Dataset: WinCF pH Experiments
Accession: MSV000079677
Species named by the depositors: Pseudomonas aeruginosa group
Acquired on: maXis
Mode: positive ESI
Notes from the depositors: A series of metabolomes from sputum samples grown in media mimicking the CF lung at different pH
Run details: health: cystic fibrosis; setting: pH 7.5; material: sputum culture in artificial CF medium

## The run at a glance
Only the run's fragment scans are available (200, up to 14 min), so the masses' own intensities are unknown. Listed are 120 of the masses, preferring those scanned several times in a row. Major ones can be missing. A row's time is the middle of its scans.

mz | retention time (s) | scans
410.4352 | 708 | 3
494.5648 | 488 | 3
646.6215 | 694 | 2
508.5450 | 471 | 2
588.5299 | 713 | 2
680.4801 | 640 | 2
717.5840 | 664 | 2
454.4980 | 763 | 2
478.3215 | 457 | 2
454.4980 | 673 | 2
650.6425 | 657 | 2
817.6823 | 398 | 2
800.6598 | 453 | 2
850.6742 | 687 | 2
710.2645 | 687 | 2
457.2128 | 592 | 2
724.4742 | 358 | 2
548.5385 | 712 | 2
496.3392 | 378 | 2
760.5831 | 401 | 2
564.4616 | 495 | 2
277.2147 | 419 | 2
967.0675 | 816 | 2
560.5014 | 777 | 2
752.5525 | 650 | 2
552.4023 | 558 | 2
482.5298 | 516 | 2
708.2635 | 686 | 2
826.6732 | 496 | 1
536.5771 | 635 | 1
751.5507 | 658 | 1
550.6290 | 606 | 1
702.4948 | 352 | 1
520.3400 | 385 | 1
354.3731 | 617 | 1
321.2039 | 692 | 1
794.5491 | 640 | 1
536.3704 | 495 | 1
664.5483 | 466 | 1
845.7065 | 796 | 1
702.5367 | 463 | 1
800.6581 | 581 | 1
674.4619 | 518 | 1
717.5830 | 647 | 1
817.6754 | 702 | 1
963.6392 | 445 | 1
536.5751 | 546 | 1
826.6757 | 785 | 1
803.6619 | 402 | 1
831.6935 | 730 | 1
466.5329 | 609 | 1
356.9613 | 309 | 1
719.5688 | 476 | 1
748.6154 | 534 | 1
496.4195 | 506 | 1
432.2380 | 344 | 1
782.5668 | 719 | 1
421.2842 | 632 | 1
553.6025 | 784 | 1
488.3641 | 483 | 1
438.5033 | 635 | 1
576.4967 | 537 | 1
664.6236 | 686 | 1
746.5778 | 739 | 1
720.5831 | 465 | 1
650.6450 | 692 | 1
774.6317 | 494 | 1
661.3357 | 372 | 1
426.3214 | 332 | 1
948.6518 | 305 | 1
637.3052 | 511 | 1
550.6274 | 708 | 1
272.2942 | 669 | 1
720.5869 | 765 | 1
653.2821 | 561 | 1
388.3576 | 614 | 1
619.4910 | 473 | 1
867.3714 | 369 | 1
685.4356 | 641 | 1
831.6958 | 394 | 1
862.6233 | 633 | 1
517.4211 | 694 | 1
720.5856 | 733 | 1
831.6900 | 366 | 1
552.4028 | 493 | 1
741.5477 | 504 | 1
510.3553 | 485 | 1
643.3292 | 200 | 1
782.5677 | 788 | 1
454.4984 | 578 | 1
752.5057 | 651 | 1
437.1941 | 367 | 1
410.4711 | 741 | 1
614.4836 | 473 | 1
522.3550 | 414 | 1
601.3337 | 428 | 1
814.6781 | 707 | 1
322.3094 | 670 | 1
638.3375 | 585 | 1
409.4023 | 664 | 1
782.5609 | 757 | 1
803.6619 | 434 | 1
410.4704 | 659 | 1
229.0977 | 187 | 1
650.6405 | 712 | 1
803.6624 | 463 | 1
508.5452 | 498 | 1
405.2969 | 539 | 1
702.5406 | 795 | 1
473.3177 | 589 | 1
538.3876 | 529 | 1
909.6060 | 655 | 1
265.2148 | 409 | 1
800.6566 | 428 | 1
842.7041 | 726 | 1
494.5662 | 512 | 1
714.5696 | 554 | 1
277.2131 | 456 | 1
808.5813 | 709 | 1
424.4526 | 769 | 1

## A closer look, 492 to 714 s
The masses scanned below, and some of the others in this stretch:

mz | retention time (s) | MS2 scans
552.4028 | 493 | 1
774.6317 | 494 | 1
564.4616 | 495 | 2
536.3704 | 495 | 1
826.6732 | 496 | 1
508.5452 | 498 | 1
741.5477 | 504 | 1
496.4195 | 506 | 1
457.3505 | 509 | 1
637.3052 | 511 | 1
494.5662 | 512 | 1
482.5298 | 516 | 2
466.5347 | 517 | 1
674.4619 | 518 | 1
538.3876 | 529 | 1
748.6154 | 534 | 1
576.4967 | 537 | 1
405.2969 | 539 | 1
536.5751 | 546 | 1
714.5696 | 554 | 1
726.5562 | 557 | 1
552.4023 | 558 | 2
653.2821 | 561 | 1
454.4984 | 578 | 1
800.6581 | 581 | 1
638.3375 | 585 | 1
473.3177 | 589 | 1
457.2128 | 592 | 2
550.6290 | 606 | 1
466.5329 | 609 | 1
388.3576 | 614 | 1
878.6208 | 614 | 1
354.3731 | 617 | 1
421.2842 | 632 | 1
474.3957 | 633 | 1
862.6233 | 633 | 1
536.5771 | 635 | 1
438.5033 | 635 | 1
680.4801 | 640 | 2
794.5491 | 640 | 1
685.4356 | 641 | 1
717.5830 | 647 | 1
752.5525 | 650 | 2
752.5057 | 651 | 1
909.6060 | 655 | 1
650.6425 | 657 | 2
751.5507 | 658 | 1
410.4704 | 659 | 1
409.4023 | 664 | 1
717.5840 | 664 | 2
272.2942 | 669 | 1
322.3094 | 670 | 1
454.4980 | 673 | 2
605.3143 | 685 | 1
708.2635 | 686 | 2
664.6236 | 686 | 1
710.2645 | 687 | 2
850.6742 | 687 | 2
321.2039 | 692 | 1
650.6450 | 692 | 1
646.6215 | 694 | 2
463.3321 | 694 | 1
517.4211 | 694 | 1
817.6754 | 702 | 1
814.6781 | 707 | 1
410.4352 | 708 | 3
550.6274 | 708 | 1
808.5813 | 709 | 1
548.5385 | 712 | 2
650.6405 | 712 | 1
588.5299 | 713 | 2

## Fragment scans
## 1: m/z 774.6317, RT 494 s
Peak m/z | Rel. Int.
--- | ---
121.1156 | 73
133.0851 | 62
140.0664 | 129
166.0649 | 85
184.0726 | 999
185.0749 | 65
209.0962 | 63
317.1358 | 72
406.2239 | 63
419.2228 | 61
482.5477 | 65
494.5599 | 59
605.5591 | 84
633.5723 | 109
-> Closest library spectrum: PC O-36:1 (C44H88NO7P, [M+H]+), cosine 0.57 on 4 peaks; too weak to name it.

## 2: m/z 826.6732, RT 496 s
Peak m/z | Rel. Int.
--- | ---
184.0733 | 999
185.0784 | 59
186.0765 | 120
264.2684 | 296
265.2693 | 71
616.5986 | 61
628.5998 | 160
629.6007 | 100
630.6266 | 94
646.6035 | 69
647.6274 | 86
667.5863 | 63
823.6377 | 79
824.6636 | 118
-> Tentative composition C48H93NO7P+. A better scan would help confirm this. Confidence 0.52.
Annotated peaks:
  m/z 628.5998 C42H78NO2+
  m/z 616.5986 C41H78NO2+
  m/z 264.2684 C18H34N+

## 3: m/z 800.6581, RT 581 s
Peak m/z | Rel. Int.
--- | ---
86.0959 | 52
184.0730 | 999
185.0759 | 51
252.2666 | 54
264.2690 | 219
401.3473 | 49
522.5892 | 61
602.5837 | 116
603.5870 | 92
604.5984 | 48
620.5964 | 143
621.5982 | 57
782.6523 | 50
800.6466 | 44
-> Precursor loses C6H12O6 to 620.5964. By mass alone: 86.0959 C5H12N+.

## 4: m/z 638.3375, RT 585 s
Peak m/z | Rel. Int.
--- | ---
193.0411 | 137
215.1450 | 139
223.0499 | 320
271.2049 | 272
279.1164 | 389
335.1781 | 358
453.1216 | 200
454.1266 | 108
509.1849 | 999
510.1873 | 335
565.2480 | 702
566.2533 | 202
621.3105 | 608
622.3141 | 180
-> Tentative composition C33H54NO7P2+. Confidence 0.59.
Annotated peaks:
  m/z 621.3105 C33H51O7P2+
  m/z 565.2480 C29H43O7P2+
  m/z 509.1849 C25H35O7P2+
  m/z 453.1216 C21H27O7P2+
  m/z 279.1164 C22H15+
  m/z 271.2049 C19H27O+
  m/z 223.0499 C4H17O6P2+
Candidates for C33H50O7P2 [M+NH4]+, with the chance of each:
  CC(C)(C)c1ccc(OP2OCC3(CO2)COP(=O)(Oc2ccc(C(C)(C)C)cc2C(C)(C)C)OC3)c(C(C)(C)C)c1, p=0.39
  not listed, p=0.61

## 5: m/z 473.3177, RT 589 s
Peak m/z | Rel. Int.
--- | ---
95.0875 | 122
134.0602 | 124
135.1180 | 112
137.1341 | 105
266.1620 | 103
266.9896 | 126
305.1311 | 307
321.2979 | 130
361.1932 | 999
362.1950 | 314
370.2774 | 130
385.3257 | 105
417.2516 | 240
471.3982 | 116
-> Tentative composition C29H46O3P+. A better scan would help confirm this.

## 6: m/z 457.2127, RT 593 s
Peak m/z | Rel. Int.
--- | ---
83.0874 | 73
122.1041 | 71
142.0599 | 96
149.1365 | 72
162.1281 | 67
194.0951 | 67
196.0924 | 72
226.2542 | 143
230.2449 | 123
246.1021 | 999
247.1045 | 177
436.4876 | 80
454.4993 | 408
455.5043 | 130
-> By mass alone: 162.1281 C11H16N+, 142.0599 C5H8N3O2+.

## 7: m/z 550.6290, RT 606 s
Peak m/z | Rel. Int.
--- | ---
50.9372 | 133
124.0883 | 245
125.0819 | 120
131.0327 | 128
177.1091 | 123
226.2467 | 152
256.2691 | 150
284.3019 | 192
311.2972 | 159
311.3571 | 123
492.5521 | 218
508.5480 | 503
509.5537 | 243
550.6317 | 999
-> Tentative composition C38H80N+. Much of the strong signal is not assigned to this ion.

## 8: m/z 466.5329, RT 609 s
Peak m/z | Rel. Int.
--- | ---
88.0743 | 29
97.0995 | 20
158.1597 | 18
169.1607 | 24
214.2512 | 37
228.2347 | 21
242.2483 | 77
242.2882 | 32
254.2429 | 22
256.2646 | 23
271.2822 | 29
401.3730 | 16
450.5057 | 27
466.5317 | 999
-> Tentative composition C32H68N+. A better scan would help confirm this.

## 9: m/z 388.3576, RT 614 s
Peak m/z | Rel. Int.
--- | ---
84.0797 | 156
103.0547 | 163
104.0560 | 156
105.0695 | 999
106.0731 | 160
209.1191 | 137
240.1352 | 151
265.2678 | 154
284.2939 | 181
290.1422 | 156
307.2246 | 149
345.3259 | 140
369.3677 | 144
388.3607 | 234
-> Ion C26H46NO+, likely [M+H]+ of C26H45NO; structure open. Much of the strong signal is not assigned to this ion.

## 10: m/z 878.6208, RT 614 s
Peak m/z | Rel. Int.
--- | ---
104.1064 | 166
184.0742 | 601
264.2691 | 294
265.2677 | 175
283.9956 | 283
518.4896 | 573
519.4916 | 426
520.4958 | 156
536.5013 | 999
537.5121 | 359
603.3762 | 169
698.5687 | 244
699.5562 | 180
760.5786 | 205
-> By mass alone: 104.1064 C5H14NO+.

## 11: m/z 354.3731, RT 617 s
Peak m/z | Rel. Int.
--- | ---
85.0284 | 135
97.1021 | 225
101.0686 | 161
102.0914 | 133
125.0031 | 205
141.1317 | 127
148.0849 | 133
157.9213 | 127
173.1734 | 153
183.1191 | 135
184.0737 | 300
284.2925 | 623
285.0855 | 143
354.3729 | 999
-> By mass alone: 97.1021 C7H13+, 85.0284 C4H5O2+.

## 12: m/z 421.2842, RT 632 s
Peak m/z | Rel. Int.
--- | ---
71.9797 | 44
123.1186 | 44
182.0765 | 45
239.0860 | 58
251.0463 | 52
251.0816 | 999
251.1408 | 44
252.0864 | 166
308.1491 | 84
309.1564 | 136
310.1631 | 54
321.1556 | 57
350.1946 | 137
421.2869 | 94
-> Tentative composition C27H37N2O2+. A better scan would help confirm this. Confidence 0.82.
Annotated peaks:
  m/z 421.2869 precursor
  m/z 251.0816 C15H11N2O2+
Candidates for C27H36N2O2 [M+H]+, with the chance of each:
  CCCCC(CC)CNc1ccc(NCCC(C)C)c2c1C(=O)c1ccccc1C2=O, p=0.10
  1-(2-ethylhexylamino)-4-(pentylamino)anthracene-9,10-dione, CCCCCNc1ccc(NCC(CC)CCCC)c2c1C(=O)c1ccccc1C2=O, p=0.08
  not listed, p=0.82

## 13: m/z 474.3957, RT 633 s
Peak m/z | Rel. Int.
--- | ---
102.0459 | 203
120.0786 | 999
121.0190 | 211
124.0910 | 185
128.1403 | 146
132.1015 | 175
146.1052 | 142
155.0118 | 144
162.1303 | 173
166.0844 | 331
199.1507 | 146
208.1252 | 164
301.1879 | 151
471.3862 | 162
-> Tentative composition C30H52NO3+. Much of the strong signal is not assigned to this ion.

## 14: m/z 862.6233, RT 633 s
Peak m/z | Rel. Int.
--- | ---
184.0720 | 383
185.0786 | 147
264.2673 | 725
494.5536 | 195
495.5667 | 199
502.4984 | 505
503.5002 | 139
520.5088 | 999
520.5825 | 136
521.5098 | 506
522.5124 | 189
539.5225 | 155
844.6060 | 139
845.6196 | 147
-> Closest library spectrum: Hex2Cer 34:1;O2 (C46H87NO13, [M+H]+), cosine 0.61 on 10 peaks; too weak to name it.

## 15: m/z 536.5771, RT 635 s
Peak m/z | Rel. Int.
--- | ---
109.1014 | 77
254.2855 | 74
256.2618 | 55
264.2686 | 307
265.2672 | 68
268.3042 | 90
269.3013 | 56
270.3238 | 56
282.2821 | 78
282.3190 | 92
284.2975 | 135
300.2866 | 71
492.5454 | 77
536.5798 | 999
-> Tentative composition C36H74NO+. A better scan would help confirm this.

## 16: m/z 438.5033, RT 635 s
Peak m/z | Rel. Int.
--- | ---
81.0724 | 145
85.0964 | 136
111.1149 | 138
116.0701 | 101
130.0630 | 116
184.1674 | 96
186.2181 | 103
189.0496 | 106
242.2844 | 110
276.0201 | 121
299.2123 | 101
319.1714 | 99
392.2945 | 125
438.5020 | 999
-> Tentative composition C30H64N+.

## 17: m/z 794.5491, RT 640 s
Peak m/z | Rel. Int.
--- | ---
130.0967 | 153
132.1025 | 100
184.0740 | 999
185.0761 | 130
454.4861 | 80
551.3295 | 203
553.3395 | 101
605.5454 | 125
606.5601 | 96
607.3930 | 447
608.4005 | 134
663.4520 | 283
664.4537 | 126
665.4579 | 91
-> By mass alone: 132.1025 C6H14NO2+, 130.0967 C5H12N3O+.

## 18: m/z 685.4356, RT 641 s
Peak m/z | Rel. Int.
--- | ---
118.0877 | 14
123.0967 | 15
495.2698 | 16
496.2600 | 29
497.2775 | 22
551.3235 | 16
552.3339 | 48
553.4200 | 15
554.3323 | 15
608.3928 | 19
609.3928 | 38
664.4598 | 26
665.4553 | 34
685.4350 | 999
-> Tentative composition C42H63NaO4P+. This ion alone may not settle the call.

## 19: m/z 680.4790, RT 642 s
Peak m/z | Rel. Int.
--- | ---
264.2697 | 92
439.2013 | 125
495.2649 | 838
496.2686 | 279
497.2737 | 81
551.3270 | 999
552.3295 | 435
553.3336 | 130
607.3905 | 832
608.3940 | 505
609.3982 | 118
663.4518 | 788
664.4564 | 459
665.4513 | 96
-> Likely Tris(2,4-di-tert-butylphenyl)phosphate, CC(C)(C)c1ccc(OP(=O)(Oc2ccc(C(C)(C)C)cc2C(C)(C)C)Oc2ccc(C(C)(C)C)cc2C(C)(C)C)c(C(C)(C)C)c1 (C42H63O4P, [M+NH4]+). Confidence 0.82.
Annotated peaks:
  m/z 664.4564 C42H65O4P+•
  m/z 663.4518 C42H64O4P+
  m/z 607.3905 C38H56O4P+
  m/z 551.3270 C34H48O4P+
  m/z 495.2649 C30H40O4P+
  m/z 439.2013 C26H32O4P+
  m/z 264.2697 C18H34N+
Candidates for C42H63O4P [M+NH4]+, with the chance of each:
  Tris(2,4-di-tert-butylphenyl)phosphate, CC(C)(C)c1ccc(OP(=O)(Oc2ccc(C(C)(C)C)cc2C(C)(C)C)Oc2ccc(C(C)(C)C)cc2C(C)(C)C)c(C(C)(C)C)c1, p=0.82
  not listed, p=0.18

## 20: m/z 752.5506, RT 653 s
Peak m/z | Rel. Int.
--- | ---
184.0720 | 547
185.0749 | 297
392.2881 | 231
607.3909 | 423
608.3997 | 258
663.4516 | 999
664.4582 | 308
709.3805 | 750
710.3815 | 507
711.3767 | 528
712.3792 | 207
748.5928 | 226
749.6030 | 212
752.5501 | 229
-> Tentative composition C41H80NNaO7P+. This ion alone may not settle the call. Much of the strong signal is not assigned to this ion.

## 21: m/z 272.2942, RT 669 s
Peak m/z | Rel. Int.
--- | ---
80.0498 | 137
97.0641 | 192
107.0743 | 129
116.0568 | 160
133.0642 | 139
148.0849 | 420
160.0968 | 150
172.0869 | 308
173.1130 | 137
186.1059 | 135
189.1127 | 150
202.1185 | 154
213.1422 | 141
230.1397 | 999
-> No annotation.

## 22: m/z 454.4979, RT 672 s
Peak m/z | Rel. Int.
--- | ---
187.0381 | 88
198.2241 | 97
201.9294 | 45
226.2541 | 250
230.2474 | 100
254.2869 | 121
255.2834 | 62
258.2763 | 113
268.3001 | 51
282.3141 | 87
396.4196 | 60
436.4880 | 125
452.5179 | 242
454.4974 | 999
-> Tentative composition C30H64NO+.

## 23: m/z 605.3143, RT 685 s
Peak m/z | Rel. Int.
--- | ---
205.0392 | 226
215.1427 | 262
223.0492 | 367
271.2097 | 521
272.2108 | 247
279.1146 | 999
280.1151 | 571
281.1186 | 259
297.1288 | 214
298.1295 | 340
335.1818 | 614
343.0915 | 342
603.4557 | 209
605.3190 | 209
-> Tentatively Bis (2,4-di-tert-butylphenyl) pentaerythritol diphosphite, CC(C)(C)c1ccc(OP2OCC3(CO2)COP(Oc2ccc(C(C)(C)C)cc2C(C)(C)C)OC3)c(C(C)(C)C)c1 (C33H50O6P2, [M+H]+).

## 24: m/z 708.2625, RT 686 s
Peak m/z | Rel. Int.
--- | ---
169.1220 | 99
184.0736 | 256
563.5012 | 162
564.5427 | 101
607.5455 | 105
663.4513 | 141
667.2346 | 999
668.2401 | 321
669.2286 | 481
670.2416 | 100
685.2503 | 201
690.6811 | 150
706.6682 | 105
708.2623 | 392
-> Unassigned.

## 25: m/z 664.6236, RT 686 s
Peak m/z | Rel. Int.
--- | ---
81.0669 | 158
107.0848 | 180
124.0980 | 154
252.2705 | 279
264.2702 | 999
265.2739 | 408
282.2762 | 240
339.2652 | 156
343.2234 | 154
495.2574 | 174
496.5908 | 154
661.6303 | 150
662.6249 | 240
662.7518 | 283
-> The ion is C42H82NO4+. A better scan would help confirm this. Much of the strong signal is not assigned to this ion.

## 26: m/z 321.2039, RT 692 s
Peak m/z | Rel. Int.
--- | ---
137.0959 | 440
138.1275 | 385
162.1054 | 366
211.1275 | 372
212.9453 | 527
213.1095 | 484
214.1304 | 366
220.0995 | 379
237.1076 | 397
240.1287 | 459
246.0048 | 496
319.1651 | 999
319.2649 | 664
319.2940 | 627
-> By mass alone: 138.1275 C9H16N+.

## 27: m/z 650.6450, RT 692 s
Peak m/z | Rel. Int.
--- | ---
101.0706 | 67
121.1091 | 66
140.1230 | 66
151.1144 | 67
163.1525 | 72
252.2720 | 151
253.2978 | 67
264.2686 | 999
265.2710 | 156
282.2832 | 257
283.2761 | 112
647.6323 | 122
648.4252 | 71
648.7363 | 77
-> Ion C42H84NO3+, likely [M+H]+ of C42H83NO3; structure open. Confidence 0.76. Likely class: Sphingolipids.
Annotated peaks:
  m/z 264.2686 C18H34N+

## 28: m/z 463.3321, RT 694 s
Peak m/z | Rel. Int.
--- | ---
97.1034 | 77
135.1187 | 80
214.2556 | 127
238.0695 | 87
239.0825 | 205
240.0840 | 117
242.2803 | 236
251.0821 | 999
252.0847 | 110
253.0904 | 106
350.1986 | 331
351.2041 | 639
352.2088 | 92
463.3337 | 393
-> Ion C30H43N2O2+, likely [M+H]+ of C30H42N2O2; structure open. Confidence 0.80.
Annotated peaks:
  m/z 463.3337 precursor
  m/z 351.2041 C22H27N2O2+
  m/z 350.1986 C22H26N2O2+•
  m/z 251.0821 C15H11N2O2+
  m/z 239.0825 C14H11N2O2+
Candidates for C30H42N2O2 [M+H]+, with the chance of each:
  1,4-bis(2-ethylhexylamino)anthracene-9,10-dione, CCCCC(CC)CNc1ccc(NCC(CC)CCCC)c2c1C(=O)c1ccccc1C2=O, p=0.29
  1,4-bis(octylamino)anthracene-9,10-dione, CCCCCCCCNc1ccc(NCCCCCCCC)c2c1C(=O)c1ccccc1C2=O, p=0.14
  1-(2-ethylhexylamino)-4-(octylamino)anthracene-9,10-dione, CCCCCCCCNc1ccc(NCC(CC)CCCC)c2c1C(=O)c1ccccc1C2=O, p=0.06
  1,5-bis(octylamino)anthracene-9,10-dione, CCCCCCCCNc1cccc2c1C(=O)c1cccc(NCCCCCCCC)c1C2=O, p=0.04
  1,8-bis(octylamino)anthracene-9,10-dione, CCCCCCCCNc1cccc2c1C(=O)c1c(NCCCCCCCC)cccc1C2=O, p=0.03
  not listed, p=0.44

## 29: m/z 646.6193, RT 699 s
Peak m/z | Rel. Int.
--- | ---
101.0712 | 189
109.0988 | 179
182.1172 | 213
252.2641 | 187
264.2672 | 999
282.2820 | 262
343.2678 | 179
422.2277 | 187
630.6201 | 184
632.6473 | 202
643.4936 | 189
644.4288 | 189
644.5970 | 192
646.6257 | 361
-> By mass alone: 101.0712 C4H9N2O+.

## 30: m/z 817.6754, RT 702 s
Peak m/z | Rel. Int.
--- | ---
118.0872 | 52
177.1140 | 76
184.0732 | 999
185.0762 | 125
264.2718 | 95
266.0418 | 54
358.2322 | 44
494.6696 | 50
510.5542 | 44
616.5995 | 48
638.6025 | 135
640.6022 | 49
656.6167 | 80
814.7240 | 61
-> Tentative composition C46H94N2O7P+. A better scan would help confirm this. Confidence 0.69.
Annotated peaks:
  m/z 640.6022 C43H78NO2+
  m/z 616.5995 C41H78NO2+
  m/z 266.0418 C8H13NO7P+

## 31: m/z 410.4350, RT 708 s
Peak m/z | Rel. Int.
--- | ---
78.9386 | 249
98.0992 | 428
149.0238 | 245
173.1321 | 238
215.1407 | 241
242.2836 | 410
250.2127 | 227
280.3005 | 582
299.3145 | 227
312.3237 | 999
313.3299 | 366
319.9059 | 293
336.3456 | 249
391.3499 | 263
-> Tentative composition C27H56NO+. Much of the strong signal is not assigned to this ion.

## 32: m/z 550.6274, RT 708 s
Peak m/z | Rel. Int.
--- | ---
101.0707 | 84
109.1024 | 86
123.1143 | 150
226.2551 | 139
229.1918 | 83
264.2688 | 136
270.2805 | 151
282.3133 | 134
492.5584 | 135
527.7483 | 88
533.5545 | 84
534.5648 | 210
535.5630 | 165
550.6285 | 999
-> Tentative composition C38H80N+.

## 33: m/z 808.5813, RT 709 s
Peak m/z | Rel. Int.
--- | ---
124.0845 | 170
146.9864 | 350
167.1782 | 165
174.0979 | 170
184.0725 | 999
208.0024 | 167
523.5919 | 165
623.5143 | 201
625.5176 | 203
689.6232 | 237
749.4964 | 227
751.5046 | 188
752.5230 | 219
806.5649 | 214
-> Tentative composition C46H83NO8P+. A better scan would help confirm this.

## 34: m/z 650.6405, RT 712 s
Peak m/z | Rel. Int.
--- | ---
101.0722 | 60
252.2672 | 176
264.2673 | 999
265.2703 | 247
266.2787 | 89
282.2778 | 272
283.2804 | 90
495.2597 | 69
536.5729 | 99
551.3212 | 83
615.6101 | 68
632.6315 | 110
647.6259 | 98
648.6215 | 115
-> Tentatively the lipid Cer 42:1;O2 (C42H83NO3, [M+H]+). Confidence 0.64.
Annotated peaks:
  m/z 632.6315 C42H82NO2+
  m/z 615.6101 C42H79O2+
  m/z 536.5729 C36H74NO+
  m/z 282.2778 C18H36NO+
  m/z 264.2673 C18H34N+
  m/z 252.2672 C17H34N+

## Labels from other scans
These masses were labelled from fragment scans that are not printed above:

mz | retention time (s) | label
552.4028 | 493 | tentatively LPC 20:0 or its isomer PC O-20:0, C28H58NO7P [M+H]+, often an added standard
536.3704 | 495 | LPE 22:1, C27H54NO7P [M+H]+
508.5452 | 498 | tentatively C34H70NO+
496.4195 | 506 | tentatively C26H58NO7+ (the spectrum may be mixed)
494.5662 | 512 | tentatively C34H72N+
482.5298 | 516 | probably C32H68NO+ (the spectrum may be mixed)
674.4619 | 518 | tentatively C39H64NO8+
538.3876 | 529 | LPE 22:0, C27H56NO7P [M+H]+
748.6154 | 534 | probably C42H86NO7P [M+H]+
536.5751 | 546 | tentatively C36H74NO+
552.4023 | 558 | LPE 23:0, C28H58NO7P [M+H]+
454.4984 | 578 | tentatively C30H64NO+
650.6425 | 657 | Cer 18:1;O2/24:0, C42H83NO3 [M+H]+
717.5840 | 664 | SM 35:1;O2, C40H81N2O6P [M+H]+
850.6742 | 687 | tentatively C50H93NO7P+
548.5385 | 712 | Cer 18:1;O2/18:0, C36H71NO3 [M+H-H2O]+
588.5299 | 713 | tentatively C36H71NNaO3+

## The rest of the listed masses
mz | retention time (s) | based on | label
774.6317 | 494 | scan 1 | unlabelled
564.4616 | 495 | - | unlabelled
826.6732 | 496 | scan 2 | tentatively C48H93NO7P+
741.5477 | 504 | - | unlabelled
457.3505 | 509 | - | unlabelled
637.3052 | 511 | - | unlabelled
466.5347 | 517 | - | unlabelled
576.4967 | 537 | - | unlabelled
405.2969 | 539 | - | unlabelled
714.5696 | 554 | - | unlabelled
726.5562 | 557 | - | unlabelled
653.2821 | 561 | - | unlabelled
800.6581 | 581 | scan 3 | unlabelled
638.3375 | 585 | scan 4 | tentatively C33H54NO7P2+
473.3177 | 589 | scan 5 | tentatively C29H46O3P+
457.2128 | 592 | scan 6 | unlabelled
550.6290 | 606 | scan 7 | tentatively C38H80N+ (the spectrum may be mixed)
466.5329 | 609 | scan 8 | tentatively C32H68N+
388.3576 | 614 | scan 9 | probably C26H45NO [M+H]+ (the spectrum may be mixed)
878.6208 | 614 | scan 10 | unlabelled
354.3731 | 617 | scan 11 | unlabelled
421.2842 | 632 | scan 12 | tentatively C27H37N2O2+
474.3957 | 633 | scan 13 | tentatively C30H52NO3+ (the spectrum may be mixed)
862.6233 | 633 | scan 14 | unlabelled
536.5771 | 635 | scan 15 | tentatively C36H74NO+
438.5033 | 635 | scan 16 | tentatively C30H64N+
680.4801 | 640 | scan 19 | likely Tris(2,4-di-tert-butylphenyl)phosphate, C42H63O4P [M+NH4]+, usually a lab contaminant
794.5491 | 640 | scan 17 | unlabelled
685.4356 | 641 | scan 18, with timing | probably [M+Na]+ of the molecule that gives 680.4801 (likely Tris(2,4-di-tert-butylphenyl)phosphate), usually a lab contaminant
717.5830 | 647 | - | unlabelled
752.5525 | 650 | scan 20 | tentatively C41H80NNaO7P+ (the spectrum may be mixed)
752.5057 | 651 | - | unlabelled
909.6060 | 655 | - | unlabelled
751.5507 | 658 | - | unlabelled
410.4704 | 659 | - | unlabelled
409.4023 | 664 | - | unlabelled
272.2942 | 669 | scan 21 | unlabelled
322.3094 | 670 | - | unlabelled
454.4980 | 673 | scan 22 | tentatively C30H64NO+
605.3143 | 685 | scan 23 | tentatively Bis (2,4-di-tert-butylphenyl) pentaerythritol diphosphite, C33H50O6P2 [M+H]+, usually a lab contaminant
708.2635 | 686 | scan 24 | unlabelled
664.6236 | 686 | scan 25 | probably C42H82NO4+ (the spectrum may be mixed)
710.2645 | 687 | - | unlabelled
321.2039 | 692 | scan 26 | unlabelled
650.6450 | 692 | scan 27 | probably C42H83NO3 [M+H]+
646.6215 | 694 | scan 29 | unlabelled
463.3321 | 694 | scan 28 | probably C30H42N2O2 [M+H]+
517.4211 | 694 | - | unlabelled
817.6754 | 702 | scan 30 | tentatively C46H94N2O7P+
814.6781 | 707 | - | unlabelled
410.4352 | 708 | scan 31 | tentatively C27H56NO+ (the spectrum may be mixed)
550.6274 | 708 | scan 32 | tentatively C38H80N+
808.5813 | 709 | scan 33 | tentatively C46H83NO8P+
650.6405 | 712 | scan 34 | tentatively Cer 42:1;O2, C42H83NO3 [M+H]+

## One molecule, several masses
- At 640 s, 2 masses probably come from one molecule, likely Tris(2,4-di-tert-butylphenyl)phosphate (C42H63O4P), usually a lab contaminant: 680.4801 [M+NH4]+ and 685.4356 [M+Na]+.